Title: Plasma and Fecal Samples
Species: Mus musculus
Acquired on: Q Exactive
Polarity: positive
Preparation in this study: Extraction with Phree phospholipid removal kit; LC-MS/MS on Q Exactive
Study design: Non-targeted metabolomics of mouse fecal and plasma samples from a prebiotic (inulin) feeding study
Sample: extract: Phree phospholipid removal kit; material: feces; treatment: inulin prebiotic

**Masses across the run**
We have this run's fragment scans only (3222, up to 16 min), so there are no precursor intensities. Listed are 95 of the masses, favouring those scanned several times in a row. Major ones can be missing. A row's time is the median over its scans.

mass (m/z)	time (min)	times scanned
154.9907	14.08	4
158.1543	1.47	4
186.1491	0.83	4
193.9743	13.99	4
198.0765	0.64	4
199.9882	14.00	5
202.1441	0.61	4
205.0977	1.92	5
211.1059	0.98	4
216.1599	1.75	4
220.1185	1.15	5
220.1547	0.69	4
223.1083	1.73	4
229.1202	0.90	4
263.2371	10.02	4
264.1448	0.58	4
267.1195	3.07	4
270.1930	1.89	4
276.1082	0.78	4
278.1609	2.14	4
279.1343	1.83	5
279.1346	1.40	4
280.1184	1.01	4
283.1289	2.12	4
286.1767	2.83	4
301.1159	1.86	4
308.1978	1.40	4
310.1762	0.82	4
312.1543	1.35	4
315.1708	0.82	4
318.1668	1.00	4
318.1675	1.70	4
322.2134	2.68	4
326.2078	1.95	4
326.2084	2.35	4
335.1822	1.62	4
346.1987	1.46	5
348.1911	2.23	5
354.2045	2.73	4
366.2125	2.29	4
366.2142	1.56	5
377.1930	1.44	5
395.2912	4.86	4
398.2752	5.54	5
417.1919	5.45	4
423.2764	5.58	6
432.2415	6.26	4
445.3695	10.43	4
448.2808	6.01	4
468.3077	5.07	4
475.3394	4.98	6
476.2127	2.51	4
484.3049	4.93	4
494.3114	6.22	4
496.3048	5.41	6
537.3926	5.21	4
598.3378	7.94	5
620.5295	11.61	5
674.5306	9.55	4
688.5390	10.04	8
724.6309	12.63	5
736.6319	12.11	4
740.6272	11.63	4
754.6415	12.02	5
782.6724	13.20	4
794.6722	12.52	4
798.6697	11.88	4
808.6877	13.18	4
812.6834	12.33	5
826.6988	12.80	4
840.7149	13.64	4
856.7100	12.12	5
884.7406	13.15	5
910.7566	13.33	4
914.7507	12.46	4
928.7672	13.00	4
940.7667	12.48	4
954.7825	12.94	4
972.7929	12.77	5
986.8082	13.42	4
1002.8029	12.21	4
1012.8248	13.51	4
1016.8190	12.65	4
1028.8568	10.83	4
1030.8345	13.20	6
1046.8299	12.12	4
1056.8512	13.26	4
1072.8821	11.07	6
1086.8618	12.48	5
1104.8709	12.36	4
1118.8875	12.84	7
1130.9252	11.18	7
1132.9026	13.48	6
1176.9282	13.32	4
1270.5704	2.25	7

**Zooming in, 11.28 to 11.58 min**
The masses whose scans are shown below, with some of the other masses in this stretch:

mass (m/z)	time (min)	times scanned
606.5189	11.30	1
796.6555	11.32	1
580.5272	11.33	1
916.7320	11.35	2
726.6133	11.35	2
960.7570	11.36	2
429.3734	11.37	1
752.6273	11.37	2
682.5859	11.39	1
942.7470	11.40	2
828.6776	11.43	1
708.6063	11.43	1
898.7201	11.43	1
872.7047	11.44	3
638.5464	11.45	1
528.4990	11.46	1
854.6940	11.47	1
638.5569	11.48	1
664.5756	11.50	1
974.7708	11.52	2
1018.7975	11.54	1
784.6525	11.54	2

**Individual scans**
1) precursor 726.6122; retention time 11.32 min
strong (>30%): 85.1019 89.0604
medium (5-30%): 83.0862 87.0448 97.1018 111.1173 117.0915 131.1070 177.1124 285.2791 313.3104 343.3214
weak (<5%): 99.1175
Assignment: By mass alone: 131.1070 C7H15O2+, 117.0915 C6H13O2+, 111.1173 C8H15+, 97.1018 C7H13+, 89.0604 C4H9O2+, 87.0448 C4H7O2+, 85.1019 C6H13+, 83.0862 C6H11+. Often a marker: 89.0604 (polyethylene glycol unit); isomers are possible.

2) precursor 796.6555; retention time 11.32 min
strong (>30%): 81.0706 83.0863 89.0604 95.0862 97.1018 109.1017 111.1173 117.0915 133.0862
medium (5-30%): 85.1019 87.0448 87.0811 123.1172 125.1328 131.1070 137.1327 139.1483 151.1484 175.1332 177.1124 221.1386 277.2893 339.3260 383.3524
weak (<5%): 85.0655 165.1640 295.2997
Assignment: Tentative composition C43H90NO11+. This ion alone may not settle the call.
Annotated peaks:
- 383.3524 C24H47O3+
- 339.3260 C22H43O2+
- 295.2997 C20H39O+
- 277.2893 C20H37+
- 175.1332 C9H19O3+
- 165.1640 C12H21+
- 151.1484 C11H19+
- 139.1483 C10H19+
- 137.1327 C10H17+
- 131.1070 C7H15O2+
- 125.1328 C9H17+
- 123.1172 C9H15+
- 117.0915 C6H13O2+
- 111.1173 C8H15+
- 109.1017 C8H13+
- 97.1018 C7H13+
- 95.0862 C7H11+
- 87.0811 C5H11O+
- 87.0448 C4H7O2+
- 85.1019 C6H13+
- 85.0655 C5H9O+
- 83.0863 C6H11+
- 81.0706 C6H9+

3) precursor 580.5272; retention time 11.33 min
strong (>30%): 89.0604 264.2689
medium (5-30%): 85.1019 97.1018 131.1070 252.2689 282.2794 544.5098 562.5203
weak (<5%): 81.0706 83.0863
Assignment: By mass alone: 131.1070 C7H15O2+, 97.1018 C7H13+, 89.0604 C4H9O2+, 85.1019 C6H13+. Often a marker: 89.0604 (polyethylene glycol unit); isomers are possible. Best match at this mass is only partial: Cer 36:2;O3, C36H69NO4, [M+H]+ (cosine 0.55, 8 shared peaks).

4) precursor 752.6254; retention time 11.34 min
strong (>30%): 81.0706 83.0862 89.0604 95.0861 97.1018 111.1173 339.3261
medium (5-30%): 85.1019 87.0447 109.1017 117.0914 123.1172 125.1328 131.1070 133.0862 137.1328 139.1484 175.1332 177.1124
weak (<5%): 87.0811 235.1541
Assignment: By mass alone: 139.1484 C10H19+, 137.1328 C10H17+, 133.0862 C6H13O3+, 131.1070 C7H15O2+, 125.1328 C9H17+, 123.1172 C9H15+, 117.0914 C6H13O2+, 111.1173 C8H15+, 109.1017 C8H13+, 97.1018 C7H13+, 95.0861 C7H11+, 89.0604 C4H9O2+, 87.0447 C4H7O2+, 85.1019 C6H13+, 83.0862 C6H11+, 81.0706 C6H9+. Often a marker: 89.0604 (polyethylene glycol unit); isomers are possible. Tentative formulas, best first: C41H86NO10+ 0.28.

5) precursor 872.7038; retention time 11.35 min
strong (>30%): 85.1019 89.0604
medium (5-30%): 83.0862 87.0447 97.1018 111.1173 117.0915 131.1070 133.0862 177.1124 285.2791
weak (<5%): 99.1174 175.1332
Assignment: Ion C46H98NO13+, likely [M+NH4]+ of C46H94O13; structure open.
Annotated peaks:
- 285.2791 C18H37O2+
- 175.1332 C9H19O3+
- 131.1070 C7H15O2+
- 117.0915 C6H13O2+
- 111.1173 C8H15+
- 99.1174 C7H15+
- 97.1018 C7H13+
- 87.0447 C4H7O2+
- 85.1019 C6H13+
- 83.0862 C6H11+
Candidates for C46H94O13 [M+NH4]+, with the chance of each:
- CCCCCCCCCCCCCCCCOCCOCCOCCOCCOCCOCCOCCOCCOCCOCCOCCOCCOCCCCCC 0.08
- CCCCCCCCCCCCCCCCOCC(C)OCC(C)OCC(C)OCC(C)OCC(C)OCC(C)OCCOCCOCCOCCOCCOCCO (in silico) 0.04
- none of these 0.88

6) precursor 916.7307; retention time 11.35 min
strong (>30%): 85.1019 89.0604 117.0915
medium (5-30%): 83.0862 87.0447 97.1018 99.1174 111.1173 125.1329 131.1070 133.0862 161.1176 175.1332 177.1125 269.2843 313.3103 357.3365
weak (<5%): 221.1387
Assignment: By mass alone: 161.1176 C8H17O3+, 133.0862 C6H13O3+, 131.1070 C7H15O2+, 125.1329 C9H17+, 117.0915 C6H13O2+, 111.1173 C8H15+, 99.1174 C7H15+, 97.1018 C7H13+, 89.0604 C4H9O2+, 87.0447 C4H7O2+, 85.1019 C6H13+, 83.0862 C6H11+. Often a marker: 133.0862 (polyethylene glycol unit), 89.0604 (polyethylene glycol unit); isomers are possible.

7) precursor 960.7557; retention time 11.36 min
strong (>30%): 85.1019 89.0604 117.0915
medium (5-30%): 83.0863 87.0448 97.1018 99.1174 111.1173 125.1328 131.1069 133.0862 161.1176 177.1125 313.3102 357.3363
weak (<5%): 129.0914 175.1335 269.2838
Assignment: Tentative composition C50H106NO15+.
Annotated peaks:
- 357.3363 C22H45O3+
- 313.3102 C20H41O2+
- 269.2838 C18H37O+
- 177.1125 C8H17O4+
- 175.1335 C9H19O3+
- 161.1176 C8H17O3+
- 133.0862 C6H13O3+
- 131.1069 C7H15O2+
- 129.0914 C7H13O2+
- 125.1328 C9H17+
- 117.0915 C6H13O2+
- 111.1173 C8H15+
- 99.1174 C7H15+
- 97.1018 C7H13+
- 89.0604 C4H9O2+
- 87.0448 C4H7O2+
- 85.1019 C6H13+
- 83.0863 C6H11+

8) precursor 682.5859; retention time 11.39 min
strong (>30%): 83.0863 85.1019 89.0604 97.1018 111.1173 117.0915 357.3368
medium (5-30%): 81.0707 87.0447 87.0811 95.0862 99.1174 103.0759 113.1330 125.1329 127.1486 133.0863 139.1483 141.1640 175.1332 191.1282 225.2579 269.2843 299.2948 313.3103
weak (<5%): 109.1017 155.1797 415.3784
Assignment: Tentative composition C37H80NO9+.
Annotated peaks:
- 357.3368 C22H45O3+
- 313.3103 C20H41O2+
- 299.2948 C19H39O2+
- 269.2843 C18H37O+
- 225.2579 C16H33+
- 191.1282 C9H19O4+
- 175.1332 C9H19O3+
- 155.1797 C11H23+
- 141.1640 C10H21+
- 139.1483 C10H19+
- 127.1486 C9H19+
- 125.1329 C9H17+
- 117.0915 C6H13O2+
- 113.1330 C8H17+
- 111.1173 C8H15+
- 109.1017 C8H13+
- 103.0759 C5H11O2+
- 99.1174 C7H15+
- 97.1018 C7H13+
- 95.0862 C7H11+
- 87.0811 C5H11O+
- 87.0447 C4H7O2+
- 85.1019 C6H13+
- 83.0863 C6H11+
- 81.0707 C6H9+

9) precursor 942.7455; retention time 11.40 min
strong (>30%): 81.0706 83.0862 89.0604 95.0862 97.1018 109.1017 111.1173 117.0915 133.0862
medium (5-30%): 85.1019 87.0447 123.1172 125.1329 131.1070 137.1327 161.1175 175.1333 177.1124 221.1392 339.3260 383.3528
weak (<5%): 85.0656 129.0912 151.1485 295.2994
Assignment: By mass alone: 137.1327 C10H17+, 133.0862 C6H13O3+, 131.1070 C7H15O2+, 125.1329 C9H17+, 123.1172 C9H15+, 117.0915 C6H13O2+, 111.1173 C8H15+, 109.1017 C8H13+, 97.1018 C7H13+, 95.0862 C7H11+, 89.0604 C4H9O2+, 87.0447 C4H7O2+, 85.1019 C6H13+, 83.0862 C6H11+, 81.0706 C6H9+. Often a marker: 133.0862 (polyethylene glycol unit), 89.0604 (polyethylene glycol unit); isomers are possible.

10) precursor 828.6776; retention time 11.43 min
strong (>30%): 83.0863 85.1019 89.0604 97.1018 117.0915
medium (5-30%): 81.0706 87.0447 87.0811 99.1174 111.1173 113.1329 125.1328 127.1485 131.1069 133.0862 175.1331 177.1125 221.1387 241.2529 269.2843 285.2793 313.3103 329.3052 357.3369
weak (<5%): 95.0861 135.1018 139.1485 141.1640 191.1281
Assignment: Ion C44H94NO12+, likely [M+NH4]+ of C44H90O12; structure open.
Annotated peaks:
- 357.3369 C22H45O3+
- 329.3052 C20H41O3+
- 313.3103 C20H41O2+
- 285.2793 C18H37O2+
- 269.2843 C18H37O+
- 241.2529 C16H33O+
- 191.1281 C9H19O4+
- 175.1331 C9H19O3+
- 141.1640 C10H21+
- 139.1485 C10H19+
- 135.1018 C6H15O3+
- 131.1069 C7H15O2+
- 127.1485 C9H19+
- 125.1328 C9H17+
- 117.0915 C6H13O2+
- 113.1329 C8H17+
- 111.1173 C8H15+
- 99.1174 C7H15+
- 97.1018 C7H13+
- 95.0861 C7H11+
- 87.0811 C5H11O+
- 87.0447 C4H7O2+
- 85.1019 C6H13+
- 83.0863 C6H11+
- 81.0706 C6H9+

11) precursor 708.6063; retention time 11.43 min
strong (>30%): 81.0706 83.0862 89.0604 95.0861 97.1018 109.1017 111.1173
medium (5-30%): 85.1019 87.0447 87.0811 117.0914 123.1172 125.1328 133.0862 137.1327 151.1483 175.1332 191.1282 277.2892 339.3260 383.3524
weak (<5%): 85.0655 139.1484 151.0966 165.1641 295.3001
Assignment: By mass alone: 151.1483 C11H19+, 137.1327 C10H17+, 125.1328 C9H17+, 123.1172 C9H15+, 117.0914 C6H13O2+, 111.1173 C8H15+, 109.1017 C8H13+, 97.1018 C7H13+, 95.0861 C7H11+, 89.0604 C4H9O2+, 87.0811 C5H11O+, 87.0447 C4H7O2+, 85.1019 C6H13+, 83.0862 C6H11+, 81.0706 C6H9+. Often a marker: 89.0604 (polyethylene glycol unit); isomers are possible.

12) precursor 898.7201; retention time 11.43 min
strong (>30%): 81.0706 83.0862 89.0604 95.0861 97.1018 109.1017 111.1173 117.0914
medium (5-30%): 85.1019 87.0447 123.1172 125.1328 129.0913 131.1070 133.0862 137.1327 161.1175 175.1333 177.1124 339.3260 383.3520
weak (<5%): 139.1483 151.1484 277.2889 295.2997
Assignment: By mass alone: 137.1327 C10H17+, 133.0862 C6H13O3+, 131.1070 C7H15O2+, 129.0913 C7H13O2+, 125.1328 C9H17+, 123.1172 C9H15+, 117.0914 C6H13O2+, 111.1173 C8H15+, 109.1017 C8H13+, 97.1018 C7H13+, 95.0861 C7H11+, 89.0604 C4H9O2+, 87.0447 C4H7O2+, 85.1019 C6H13+, 83.0862 C6H11+, 81.0706 C6H9+. Often a marker: 133.0862 (polyethylene glycol unit), 89.0604 (polyethylene glycol unit); isomers are possible.

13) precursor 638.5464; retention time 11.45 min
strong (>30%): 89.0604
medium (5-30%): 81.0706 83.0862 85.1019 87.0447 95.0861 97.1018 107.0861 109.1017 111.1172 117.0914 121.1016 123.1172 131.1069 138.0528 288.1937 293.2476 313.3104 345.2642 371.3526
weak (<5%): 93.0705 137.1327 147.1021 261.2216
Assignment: By mass alone: 131.1069 C7H15O2+, 123.1172 C9H15+, 121.1016 C9H13+, 117.0914 C6H13O2+, 111.1172 C8H15+, 109.1017 C8H13+, 107.0861 C8H11+, 97.1018 C7H13+, 95.0861 C7H11+, 89.0604 C4H9O2+, 87.0447 C4H7O2+, 85.1019 C6H13+, 83.0862 C6H11+, 81.0706 C6H9+. Often a marker: 89.0604 (polyethylene glycol unit); isomers are possible. Tentative formulas, best first: C37H72N3O5+ 0.10.

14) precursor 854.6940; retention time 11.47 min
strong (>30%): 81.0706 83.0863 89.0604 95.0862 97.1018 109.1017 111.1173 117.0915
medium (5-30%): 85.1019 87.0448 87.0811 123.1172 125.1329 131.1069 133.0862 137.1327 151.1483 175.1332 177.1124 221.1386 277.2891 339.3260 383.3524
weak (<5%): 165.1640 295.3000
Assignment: Tentative composition C46H96NO12+. This ion alone may not settle the call.
Annotated peaks:
- 383.3524 C24H47O3+
- 339.3260 C22H43O2+
- 295.3000 C20H39O+
- 277.2891 C20H37+
- 175.1332 C9H19O3+
- 165.1640 C12H21+
- 151.1483 C11H19+
- 137.1327 C10H17+
- 131.1069 C7H15O2+
- 125.1329 C9H17+
- 123.1172 C9H15+
- 117.0915 C6H13O2+
- 111.1173 C8H15+
- 109.1017 C8H13+
- 97.1018 C7H13+
- 95.0862 C7H11+
- 87.0811 C5H11O+
- 87.0448 C4H7O2+
- 85.1019 C6H13+
- 83.0863 C6H11+
- 81.0706 C6H9+

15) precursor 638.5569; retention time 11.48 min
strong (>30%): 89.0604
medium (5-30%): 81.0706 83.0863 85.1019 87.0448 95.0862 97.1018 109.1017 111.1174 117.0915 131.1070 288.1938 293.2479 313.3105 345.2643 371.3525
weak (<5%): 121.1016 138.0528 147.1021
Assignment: Ion C35H76NO8+, likely [M+NH4]+ of C35H72O8; structure open. Class: Organooxygen compounds. A better scan would help confirm this.
Annotated peaks:
- 345.2643 C19H37O5+
- 313.3105 C20H41O2+
- 293.2479 C19H33O2+
- 147.1021 C7H15O3+
- 131.1070 C7H15O2+
- 121.1016 C9H13+
- 117.0915 C6H13O2+
- 111.1174 C8H15+
- 109.1017 C8H13+
- 97.1018 C7H13+
- 95.0862 C7H11+
- 87.0448 C4H7O2+
- 85.1019 C6H13+
- 83.0863 C6H11+
- 81.0706 C6H9+

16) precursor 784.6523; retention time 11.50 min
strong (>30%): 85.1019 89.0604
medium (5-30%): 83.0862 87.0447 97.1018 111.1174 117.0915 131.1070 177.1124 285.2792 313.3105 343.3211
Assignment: Tentative composition C42H90NO11+.
Annotated peaks:
- 343.3211 C21H43O3+
- 313.3105 C20H41O2+
- 285.2792 C18H37O2+
- 131.1070 C7H15O2+
- 117.0915 C6H13O2+
- 111.1174 C8H15+
- 97.1018 C7H13+
- 87.0447 C4H7O2+
- 85.1019 C6H13+
- 83.0862 C6H11+

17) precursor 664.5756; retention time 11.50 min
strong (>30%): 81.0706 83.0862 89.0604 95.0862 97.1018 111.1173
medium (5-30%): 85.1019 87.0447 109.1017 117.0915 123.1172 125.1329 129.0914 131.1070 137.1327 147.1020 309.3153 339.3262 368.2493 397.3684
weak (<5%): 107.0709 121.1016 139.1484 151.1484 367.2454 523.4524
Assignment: By mass alone: 147.1020 C7H15O3+, 137.1327 C10H17+, 131.1070 C7H15O2+, 129.0914 C7H13O2+, 125.1329 C9H17+, 123.1172 C9H15+, 117.0915 C6H13O2+, 111.1173 C8H15+, 109.1017 C8H13+, 97.1018 C7H13+, 95.0862 C7H11+, 89.0604 C4H9O2+, 87.0447 C4H7O2+, 85.1019 C6H13+, 83.0862 C6H11+, 81.0706 C6H9+. Often a marker: 89.0604 (polyethylene glycol unit); isomers are possible.

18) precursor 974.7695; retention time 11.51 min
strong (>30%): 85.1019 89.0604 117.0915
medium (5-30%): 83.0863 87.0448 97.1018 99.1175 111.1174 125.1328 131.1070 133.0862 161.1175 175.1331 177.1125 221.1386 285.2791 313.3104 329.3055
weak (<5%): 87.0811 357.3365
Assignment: By mass alone: 133.0862 C6H13O3+, 131.1070 C7H15O2+, 125.1328 C9H17+, 117.0915 C6H13O2+, 111.1174 C8H15+, 99.1175 C7H15+, 97.1018 C7H13+, 89.0604 C4H9O2+, 87.0448 C4H7O2+, 85.1019 C6H13+, 83.0863 C6H11+. Often a marker: 133.0862 (polyethylene glycol unit), 89.0604 (polyethylene glycol unit); isomers are possible.

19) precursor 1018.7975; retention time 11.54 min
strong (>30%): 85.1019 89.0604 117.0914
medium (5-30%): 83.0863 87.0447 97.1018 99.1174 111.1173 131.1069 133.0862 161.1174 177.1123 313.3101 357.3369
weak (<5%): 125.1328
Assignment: Ion C53H112NO16+, likely [M+NH4]+ of C53H108O16; structure open.
Annotated peaks:
- 357.3369 C22H45O3+
- 313.3101 C20H41O2+
- 177.1123 C8H17O4+
- 161.1174 C8H17O3+
- 133.0862 C6H13O3+
- 131.1069 C7H15O2+
- 125.1328 C9H17+
- 117.0914 C6H13O2+
- 111.1173 C8H15+
- 99.1174 C7H15+
- 97.1018 C7H13+
- 89.0604 C4H9O2+
- 87.0447 C4H7O2+
- 85.1019 C6H13+
- 83.0863 C6H11+

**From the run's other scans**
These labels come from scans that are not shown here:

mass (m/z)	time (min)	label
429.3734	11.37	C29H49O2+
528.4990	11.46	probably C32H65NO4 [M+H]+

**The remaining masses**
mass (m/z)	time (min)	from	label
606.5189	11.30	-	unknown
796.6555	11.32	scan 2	tentatively C43H90NO11+
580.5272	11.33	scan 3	unknown
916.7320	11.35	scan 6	unknown
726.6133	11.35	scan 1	unknown
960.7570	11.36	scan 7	tentatively C50H106NO15+
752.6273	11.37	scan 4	unknown
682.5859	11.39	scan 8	tentatively C37H80NO9+
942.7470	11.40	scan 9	unknown
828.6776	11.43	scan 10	probably C44H90O12 [M+NH4]+
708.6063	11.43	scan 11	unknown
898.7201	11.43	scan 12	unknown
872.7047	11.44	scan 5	probably C46H94O13 [M+NH4]+
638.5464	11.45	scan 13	unknown
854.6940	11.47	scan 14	tentatively C46H96NO12+
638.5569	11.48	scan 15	probably C35H72O8 [M+NH4]+
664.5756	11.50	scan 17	unknown
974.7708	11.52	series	likely a PEG-type polymer or detergent, in a series 44.026 Da apart in neutral mass
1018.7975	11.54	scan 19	probably C53H108O16 [M+NH4]+, in a PEG-type series, so probably a contaminant
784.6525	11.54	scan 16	tentatively C42H90NO11+